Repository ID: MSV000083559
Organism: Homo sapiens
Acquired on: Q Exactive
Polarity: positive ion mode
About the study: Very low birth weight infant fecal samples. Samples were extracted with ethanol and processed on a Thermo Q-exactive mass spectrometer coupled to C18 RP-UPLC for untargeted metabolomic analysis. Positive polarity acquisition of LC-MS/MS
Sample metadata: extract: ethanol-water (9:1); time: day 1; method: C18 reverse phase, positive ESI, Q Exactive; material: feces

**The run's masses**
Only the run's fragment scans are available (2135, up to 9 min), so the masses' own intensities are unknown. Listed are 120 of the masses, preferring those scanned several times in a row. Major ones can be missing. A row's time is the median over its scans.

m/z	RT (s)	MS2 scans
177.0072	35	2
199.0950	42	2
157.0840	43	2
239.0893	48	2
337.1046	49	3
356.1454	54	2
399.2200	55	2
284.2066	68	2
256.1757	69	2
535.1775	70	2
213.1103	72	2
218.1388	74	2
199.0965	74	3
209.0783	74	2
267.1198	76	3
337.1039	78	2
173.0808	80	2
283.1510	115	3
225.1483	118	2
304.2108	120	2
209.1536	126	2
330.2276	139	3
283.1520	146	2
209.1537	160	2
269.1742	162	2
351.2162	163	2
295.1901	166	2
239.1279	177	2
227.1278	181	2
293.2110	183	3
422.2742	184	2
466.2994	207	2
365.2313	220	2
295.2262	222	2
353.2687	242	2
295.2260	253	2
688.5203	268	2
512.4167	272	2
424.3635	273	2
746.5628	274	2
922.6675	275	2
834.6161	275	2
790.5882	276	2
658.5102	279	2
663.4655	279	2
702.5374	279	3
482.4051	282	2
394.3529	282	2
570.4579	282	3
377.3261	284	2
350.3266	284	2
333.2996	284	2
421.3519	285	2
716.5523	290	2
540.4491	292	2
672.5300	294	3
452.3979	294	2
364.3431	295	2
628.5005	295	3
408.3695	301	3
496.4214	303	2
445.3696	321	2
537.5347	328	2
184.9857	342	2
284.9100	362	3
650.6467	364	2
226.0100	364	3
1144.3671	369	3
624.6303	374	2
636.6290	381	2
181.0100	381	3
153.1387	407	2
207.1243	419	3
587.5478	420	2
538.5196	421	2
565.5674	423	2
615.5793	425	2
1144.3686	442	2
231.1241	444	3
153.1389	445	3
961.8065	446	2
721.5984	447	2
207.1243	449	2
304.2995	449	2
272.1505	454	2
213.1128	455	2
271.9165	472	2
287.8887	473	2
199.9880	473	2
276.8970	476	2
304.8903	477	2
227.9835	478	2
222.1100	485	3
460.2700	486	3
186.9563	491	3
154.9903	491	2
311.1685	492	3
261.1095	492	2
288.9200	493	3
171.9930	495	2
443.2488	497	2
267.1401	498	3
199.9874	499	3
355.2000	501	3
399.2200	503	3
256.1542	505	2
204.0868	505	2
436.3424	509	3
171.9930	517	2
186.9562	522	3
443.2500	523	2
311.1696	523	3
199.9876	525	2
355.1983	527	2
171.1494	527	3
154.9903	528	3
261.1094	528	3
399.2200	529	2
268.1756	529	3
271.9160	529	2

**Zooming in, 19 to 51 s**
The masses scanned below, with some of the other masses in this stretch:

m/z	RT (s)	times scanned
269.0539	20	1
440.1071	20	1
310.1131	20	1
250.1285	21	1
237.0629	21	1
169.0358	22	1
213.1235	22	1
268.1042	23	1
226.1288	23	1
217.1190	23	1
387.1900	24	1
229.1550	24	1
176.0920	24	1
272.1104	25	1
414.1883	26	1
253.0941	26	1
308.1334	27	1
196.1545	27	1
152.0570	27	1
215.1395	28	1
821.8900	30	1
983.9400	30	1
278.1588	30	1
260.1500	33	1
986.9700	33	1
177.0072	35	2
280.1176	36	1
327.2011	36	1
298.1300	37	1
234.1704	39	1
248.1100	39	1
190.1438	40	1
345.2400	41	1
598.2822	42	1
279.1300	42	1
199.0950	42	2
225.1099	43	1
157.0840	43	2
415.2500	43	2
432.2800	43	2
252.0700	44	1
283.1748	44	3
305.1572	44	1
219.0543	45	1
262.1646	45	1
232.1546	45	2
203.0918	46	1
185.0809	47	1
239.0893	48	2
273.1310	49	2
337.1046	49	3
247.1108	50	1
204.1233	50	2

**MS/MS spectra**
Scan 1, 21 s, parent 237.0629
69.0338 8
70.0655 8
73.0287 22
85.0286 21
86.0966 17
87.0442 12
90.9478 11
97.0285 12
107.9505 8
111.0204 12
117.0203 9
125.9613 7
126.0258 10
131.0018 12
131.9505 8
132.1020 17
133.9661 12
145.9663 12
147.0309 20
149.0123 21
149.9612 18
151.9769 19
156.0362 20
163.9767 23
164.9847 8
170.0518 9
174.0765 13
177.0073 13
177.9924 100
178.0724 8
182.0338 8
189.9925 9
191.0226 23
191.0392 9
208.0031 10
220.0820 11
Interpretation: Small ions: 87.0442 C4H7O2+, 86.0966 C5H12N+, 85.0286 C4H5O2+, 73.0287 C3H5O2+, 70.0655 C4H8N+, 69.0338 C4H5O+.

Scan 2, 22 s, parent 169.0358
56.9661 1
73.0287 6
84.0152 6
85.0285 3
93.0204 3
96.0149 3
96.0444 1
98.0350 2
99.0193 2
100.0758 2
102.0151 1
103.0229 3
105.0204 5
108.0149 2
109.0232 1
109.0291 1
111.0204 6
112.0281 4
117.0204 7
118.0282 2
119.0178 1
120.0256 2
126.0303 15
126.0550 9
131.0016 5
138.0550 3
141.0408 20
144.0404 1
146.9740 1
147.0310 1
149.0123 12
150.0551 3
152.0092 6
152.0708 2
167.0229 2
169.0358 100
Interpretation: [M+H]+ of C5H4N4O3; best candidate, uncertain: Uric acid, O=c1[nH]c(=O)c2[nH]c(O)nc2[nH]1.

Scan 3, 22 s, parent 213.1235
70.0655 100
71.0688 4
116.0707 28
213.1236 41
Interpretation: [M+H]+ of C10H16N2O3; probably Pro-Pro, O=C(O)C1CCCN1C(=O)C1CCCN1 or a near isomer.
Assigned peaks: 70.0655 C4H8N+ (loss of C6H9NO3); 116.0707 C5H10NO2+ (loss of C5H7NO); 213.1236 precursor

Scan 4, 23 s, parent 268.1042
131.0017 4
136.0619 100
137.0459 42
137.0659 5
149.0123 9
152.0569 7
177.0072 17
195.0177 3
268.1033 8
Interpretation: [M+H]+ of C10H13N5O4; best candidate, uncertain: Adenosine, Nc1ncnc2c1ncn2C1OC(CO)C(O)C1O.
Ranked candidates for C10H13N5O4 [M+H]+: 66% Adenosine, Nc1ncnc2c1ncn2C1OC(CO)C(O)C1O; 34% other
Assigned peaks: 136.0619 C5H6N5+ (loss of C5H8O4); 137.0459 C5H5N4O+ (loss of C5H9NO3); 152.0569 C5H6N5O+ (loss of C5H8O3); 268.1033 precursor

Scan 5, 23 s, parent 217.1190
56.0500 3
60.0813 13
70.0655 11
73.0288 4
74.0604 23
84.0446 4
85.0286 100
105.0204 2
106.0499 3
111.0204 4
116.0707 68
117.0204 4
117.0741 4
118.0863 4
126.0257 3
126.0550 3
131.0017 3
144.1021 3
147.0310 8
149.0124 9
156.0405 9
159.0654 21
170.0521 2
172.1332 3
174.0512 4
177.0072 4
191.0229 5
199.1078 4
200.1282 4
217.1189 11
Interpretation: Ion C9H17N2O4+, likely [M+H]+ of C9H16N2O4; structure open.
Assigned peaks: 60.0813 C3H10N+ (loss of C6H7NO4); 70.0655 C4H8N+ (loss of C5H9NO4); 73.0288 C3H5O2+ (loss of C6H12N2O2); 74.0604 C3H8NO+ (loss of C6H9NO3); 84.0446 C4H6NO+ (loss of C5H11NO3); 85.0286 C4H5O2+ (loss of C5H12N2O2); 116.0707 C5H10NO2+ (loss of C4H7NO2); 159.0654 C7H11O4+ (loss of C2H6N2); 217.1189 precursor

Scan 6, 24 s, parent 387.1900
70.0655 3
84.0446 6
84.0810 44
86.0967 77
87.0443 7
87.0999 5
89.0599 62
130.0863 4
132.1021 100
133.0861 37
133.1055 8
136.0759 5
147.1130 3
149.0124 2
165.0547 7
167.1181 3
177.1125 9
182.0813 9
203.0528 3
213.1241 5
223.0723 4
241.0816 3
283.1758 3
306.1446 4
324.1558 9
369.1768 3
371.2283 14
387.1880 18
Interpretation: Tentative composition C16H27N4O7+.
Assigned peaks: 84.0446 C4H6NO+; 84.0810 C5H10N+; 86.0967 C5H12N+; 87.0443 C4H7O2+; 89.0599 C4H9O2+; 130.0863 C6H12NO2+; 132.1021 C6H14NO2+; 133.0861 C6H13O3+; 136.0759 C8H10NO+; 165.0547 C9H9O3+; 182.0813 C9H12NO3+; 213.1241 C10H17N2O3+ (loss of C6H10N2O4); 306.1446 C15H20N3O4+; 324.1558 C15H22N3O5+ (loss of CH5NO2); 387.1880 precursor

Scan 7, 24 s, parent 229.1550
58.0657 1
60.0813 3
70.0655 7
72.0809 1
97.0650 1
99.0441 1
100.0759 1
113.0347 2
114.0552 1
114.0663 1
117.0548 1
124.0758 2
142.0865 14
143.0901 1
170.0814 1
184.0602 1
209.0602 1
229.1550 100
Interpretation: [M]+ of C11H21N2O3; best candidate, uncertain: Tmap, CC(C(=O)N1CCCC1C(=O)[O-])[N+](C)(C)C.
Ranked candidates for C11H20N2O3 [M]+: 70% Tmap, CC(C(=O)N1CCCC1C(=O)[O-])[N+](C)(C)C; 30% other
Assigned peaks: 58.0657 C3H8N+ (loss of C8H13NO3); 60.0813 C3H10N+ (loss of C8H11NO3); 70.0655 C4H8N+ (loss of C7H13NO3); 97.0650 C6H9O+ (loss of C5H12N2O2); 100.0759 C5H10NO+ (loss of C6H11NO2); 113.0347 C4H5N2O2+ (loss of C7H16O); 114.0552 C5H8NO2+ (loss of C6H13NO); 117.0548 C5H9O3+ (loss of C6H12N2); 124.0758 C7H10NO+ (loss of C4H11NO2); 142.0865 C7H12NO2+ (loss of C4H9NO); 170.0814 C8H12NO3+ (loss of C3H9N); 229.1550 precursor

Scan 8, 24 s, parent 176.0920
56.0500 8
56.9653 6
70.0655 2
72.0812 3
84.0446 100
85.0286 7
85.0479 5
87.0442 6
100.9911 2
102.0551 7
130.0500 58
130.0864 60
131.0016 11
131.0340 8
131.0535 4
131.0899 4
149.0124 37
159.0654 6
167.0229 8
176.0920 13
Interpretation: [M+H]+ of C7H13NO4; best candidate, uncertain: Poly(gamma-ethyl L-glutamate), CCOC(=O)CCC(N)C(=O)O. Likely class: Carboxylic acids and derivatives.
Ranked candidates for C7H13NO4 [M+H]+: 59% Poly(gamma-ethyl L-glutamate), CCOC(=O)CCC(N)C(=O)O; 41% other
Assigned peaks: 56.0500 C3H6N+ (loss of C4H8O4); 84.0446 C4H6NO+ (loss of C3H8O3); 85.0286 C4H5O2+ (loss of C3H9NO2); 87.0442 C4H7O2+ (loss of C3H7NO2); 102.0551 C4H8NO2+ (loss of C3H6O2); 130.0500 C5H8NO3+ (loss of C2H6O); 130.0864 C6H12NO2+ (loss of CH2O2); 131.0340 C5H7O4+ (loss of C2H7N); 159.0654 C7H11O4+ (loss of NH3); 176.0920 precursor

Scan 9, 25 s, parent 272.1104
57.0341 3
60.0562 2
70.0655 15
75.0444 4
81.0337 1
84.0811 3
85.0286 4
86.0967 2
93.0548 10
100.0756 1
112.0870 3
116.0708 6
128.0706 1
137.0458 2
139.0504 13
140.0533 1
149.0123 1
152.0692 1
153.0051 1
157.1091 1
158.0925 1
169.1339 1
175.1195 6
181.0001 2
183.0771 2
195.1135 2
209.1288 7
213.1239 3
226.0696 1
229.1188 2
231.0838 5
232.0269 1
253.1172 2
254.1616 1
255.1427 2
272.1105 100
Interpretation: Tentative composition C10H19NNaO6+. Another ion of the same compound would help confirm this.
Assigned peaks: 57.0341 C3H5O+; 70.0655 C4H8N+; 75.0444 C3H7O2+ (loss of C7H12NNaO4); 81.0337 C5H5O+; 84.0811 C5H10N+ (loss of C5H9NaO6); 85.0286 C4H5O2+ (loss of C6H14NNaO4); 86.0967 C5H12N+ (loss of C5H7NaO6); 93.0548 C3H9O3+ (loss of C7H10NNaO3); 100.0756 C5H10NO+ (loss of C5H9NaO5); 116.0708 C5H10NO2+ (loss of C5H9NaO4); 128.0706 C6H10NO2+ (loss of C4H9NaO4); 152.0692 C6H11NNaO2+ (loss of C4H8O4); 226.0696 C8H13NNaO5+ (loss of C2H6O); 231.0838 C8H16NaO6+ (loss of C2H3N); 272.1105 precursor

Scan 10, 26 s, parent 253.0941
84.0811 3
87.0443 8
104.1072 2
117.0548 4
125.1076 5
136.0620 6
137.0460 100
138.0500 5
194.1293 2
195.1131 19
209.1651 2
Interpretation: [M+H]+ of C10H12N4O4; probably Deoxyinosine, O=c1[nH]cnc2c1ncn2C1CC(O)C(CO)O1 or a near isomer. Likely class: Purine nucleosides.
Ranked candidates for C10H12N4O4 [M+H]+: 36% Deoxyinosine, O=c1[nH]cnc2c1ncn2C1CC(O)C(CO)O1; 64% other
Assigned peaks: 87.0443 C4H7O2+ (loss of C6H6N4O2); 125.1076 C7H13N2+ (loss of C3N2O4); 137.0460 C5H5N4O+ (loss of C5H8O3)

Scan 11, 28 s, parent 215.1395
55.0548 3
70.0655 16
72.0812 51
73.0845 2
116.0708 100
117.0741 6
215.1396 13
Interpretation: C10H18N2O3, seen as [M+H]+. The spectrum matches Valylproline, CC(C)C(N)C(=O)N1CCCC1C(=O)O (MSI level 2).
Assigned peaks: 55.0548 C4H7+ (loss of C6H12N2O3); 70.0655 C4H8N+ pyrrolinium (proline/pyrrolidine immonium); 72.0812 C4H10N+ valine immonium; 116.0708 C5H10NO2+ from *N1CCCC1C(=O)O; 215.1396 precursor

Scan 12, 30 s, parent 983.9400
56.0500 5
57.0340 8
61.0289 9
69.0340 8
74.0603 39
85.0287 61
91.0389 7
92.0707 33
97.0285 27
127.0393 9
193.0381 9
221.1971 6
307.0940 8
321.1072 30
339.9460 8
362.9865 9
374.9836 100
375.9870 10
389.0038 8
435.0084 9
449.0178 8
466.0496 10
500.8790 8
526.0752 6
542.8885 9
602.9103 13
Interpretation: Small ions: 92.0707 C3H10NO2+, 91.0389 C3H7O3+, 85.0287 C4H5O2+, 74.0603 C3H8NO+, 69.0340 C4H5O+, 61.0289 C2H5O2+, 57.0340 C3H5O+, 56.0500 C3H6N+.

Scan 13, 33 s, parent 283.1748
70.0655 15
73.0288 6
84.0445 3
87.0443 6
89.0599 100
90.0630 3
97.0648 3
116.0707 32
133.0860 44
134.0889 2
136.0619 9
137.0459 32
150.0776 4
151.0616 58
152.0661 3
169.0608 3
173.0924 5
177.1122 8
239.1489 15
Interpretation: Small ions: 116.0707 C5H10NO2+, 89.0599 C4H9O2+, 73.0288 C3H5O2+, 70.0655 C4H8N+.

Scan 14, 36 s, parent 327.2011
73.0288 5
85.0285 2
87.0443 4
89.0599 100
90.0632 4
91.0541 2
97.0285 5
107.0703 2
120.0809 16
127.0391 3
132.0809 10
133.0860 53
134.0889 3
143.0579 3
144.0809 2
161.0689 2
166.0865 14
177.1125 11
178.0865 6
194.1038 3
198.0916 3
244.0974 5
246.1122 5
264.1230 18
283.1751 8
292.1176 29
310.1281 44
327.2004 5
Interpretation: Small ions: 132.0809 C9H10N+, 120.0809 C8H10N+, 89.0599 C4H9O2+, 73.0288 C3H5O2+.

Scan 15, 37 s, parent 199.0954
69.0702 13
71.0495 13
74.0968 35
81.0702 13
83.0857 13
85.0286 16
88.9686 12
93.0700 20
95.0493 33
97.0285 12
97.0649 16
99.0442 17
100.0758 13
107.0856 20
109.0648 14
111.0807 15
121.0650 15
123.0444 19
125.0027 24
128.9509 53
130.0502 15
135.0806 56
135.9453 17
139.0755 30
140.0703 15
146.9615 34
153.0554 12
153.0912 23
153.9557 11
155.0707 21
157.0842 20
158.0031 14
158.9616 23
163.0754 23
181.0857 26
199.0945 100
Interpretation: Losses from the precursor: H2O to 181.0857, 2 H2O to 163.0754, C2H4O2 to 139.0755, CH2O2 + H2O to 135.0806. Small ions: 155.0707 C8H11O3+, 153.0554 C8H9O3+, 130.0502 C5H8NO3+, 123.0444 C7H7O2+, 107.0856 C8H11+, 93.0700 C7H9+, 85.0286 C4H5O2+, 83.0857 C6H11+, 81.0702 C6H9+, 71.0495 C4H7O+, 69.0702 C5H9+.

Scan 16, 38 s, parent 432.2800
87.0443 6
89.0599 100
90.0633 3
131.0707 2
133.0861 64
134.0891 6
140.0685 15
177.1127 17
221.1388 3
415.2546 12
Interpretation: [M+NH4]+ of C18H38O10, probably Nonaethylene glycol, OCCOCCOCCOCCOCCOCCOCCOCCOCCO.
Ranked candidates for C18H38O10 [M+NH4]+: 87% Nonaethylene glycol, OCCOCCOCCOCCOCCOCCOCCOCCOCCO; 13% other
Assigned peaks: 87.0443 C4H7O2+; 89.0599 C4H9O2+ from *CCOCCO; 133.0861 C6H13O3+ from *CCOCCOCCO; 177.1127 C8H17O4+ from *CCOCCOCCOCCO; 415.2546 C18H39O10+ (loss of NH3)

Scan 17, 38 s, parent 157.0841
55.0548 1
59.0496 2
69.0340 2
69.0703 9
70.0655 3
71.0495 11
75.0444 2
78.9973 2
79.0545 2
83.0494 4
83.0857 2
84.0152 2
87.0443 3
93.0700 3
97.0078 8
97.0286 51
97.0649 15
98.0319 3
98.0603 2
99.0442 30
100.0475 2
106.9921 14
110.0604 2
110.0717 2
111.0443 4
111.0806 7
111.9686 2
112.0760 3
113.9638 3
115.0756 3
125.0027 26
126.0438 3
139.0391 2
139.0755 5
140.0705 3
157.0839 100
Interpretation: Tentative composition C6H14NaO3+.

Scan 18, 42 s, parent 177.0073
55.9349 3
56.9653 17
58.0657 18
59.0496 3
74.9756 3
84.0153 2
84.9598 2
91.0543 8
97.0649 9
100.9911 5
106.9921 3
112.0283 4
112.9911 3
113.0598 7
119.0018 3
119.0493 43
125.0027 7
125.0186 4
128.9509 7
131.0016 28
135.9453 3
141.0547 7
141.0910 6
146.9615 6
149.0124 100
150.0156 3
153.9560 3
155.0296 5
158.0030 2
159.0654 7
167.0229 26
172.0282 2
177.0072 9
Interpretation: Reads as calcium adduct ion (CaC4H9O5+).

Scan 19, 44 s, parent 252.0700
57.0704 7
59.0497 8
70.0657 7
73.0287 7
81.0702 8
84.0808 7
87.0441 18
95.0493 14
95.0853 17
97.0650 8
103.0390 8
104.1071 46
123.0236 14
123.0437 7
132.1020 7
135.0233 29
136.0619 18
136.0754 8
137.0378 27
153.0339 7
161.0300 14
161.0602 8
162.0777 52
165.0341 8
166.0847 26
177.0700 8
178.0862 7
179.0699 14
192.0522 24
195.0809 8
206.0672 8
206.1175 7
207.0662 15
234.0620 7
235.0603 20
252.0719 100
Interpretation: Tentative composition C8H14NO8+. May be an in-source fragment.

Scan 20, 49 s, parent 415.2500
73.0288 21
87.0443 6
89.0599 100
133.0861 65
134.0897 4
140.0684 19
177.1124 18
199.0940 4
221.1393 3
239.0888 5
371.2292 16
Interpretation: Small ions: 89.0599 C4H9O2+, 87.0443 C4H7O2+, 73.0288 C3H5O2+.

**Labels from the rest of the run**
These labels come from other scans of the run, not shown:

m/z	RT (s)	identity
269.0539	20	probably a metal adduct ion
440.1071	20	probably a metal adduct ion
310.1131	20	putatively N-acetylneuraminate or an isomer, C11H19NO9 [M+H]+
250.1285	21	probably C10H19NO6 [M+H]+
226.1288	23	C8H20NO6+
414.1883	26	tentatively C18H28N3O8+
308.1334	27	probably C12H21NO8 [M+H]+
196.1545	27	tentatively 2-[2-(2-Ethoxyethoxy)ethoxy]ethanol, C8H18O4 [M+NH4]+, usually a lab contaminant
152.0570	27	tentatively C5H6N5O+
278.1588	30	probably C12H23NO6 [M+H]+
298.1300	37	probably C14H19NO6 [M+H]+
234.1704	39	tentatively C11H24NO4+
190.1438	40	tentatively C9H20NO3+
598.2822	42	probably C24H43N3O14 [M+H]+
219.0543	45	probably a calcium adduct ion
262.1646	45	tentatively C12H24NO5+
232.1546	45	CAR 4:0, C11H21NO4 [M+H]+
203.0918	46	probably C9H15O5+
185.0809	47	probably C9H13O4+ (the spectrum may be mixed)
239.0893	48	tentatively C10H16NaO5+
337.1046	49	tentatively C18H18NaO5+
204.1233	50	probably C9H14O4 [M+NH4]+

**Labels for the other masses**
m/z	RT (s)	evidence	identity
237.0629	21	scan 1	no label
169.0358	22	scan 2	tentatively Uric acid, C5H4N4O3 [M+H]+
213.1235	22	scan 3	likely Pro-Pro or an isomer, C10H16N2O3 [M+H]+
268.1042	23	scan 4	tentatively Adenosine, C10H13N5O4 [M+H]+
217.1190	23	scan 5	probably C9H16N2O4 [M+H]+
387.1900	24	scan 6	tentatively C16H27N4O7+
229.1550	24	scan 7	tentatively Tmap, C11H21N2O3 [M]+
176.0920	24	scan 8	tentatively Poly(gamma-ethyl L-glutamate), C7H13NO4 [M+H]+
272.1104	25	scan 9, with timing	probably [M+Na]+ of the molecule that gives 250.1285 (C10H19NO6)
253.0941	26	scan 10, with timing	likely Deoxyinosine or an isomer, C10H12N4O4 [M+H]+, though it may just be [M+K]+ of the molecule that gives 215.1395 (putatively Valylproline)
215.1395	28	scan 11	putatively Valylproline, C10H18N2O3 [M+H]+
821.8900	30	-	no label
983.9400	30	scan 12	no label
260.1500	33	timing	probably [M+H-H2O]+ of the molecule that gives 278.1588 (C12H23NO6)
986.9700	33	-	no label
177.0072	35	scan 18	probably a calcium adduct ion
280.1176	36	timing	probably [M+H-H2O]+ of the molecule that gives 298.1300 (C14H19NO6)
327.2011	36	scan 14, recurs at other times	no label (perhaps background, or a peak's tail)
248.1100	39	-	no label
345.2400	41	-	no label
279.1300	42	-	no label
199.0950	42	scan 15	no label
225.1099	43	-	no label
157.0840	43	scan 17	tentatively C6H14NaO3+
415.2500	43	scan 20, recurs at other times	no label (perhaps background, or a peak's tail)
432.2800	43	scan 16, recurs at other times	likely Nonaethylene glycol, C18H38O10 [M+NH4]+, usually a lab contaminant (perhaps background, or a peak's tail)
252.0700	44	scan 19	tentatively C8H14NO8+
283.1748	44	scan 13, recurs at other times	no label (perhaps background, or a peak's tail)
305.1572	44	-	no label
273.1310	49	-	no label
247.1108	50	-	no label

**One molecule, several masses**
- At 21 s, 2 masses probably come from one molecule, C10H19NO6: 250.1285 [M+H]+ and 272.1104 [M+Na]+.
- At 30 s, 2 masses probably come from one molecule, C12H23NO6: 278.1588 [M+H]+ and 260.1500 [M+H-H2O]+.
- At 37 s, 2 masses probably come from one molecule, C14H19NO6: 298.1300 [M+H]+ and 280.1176 [M+H-H2O]+.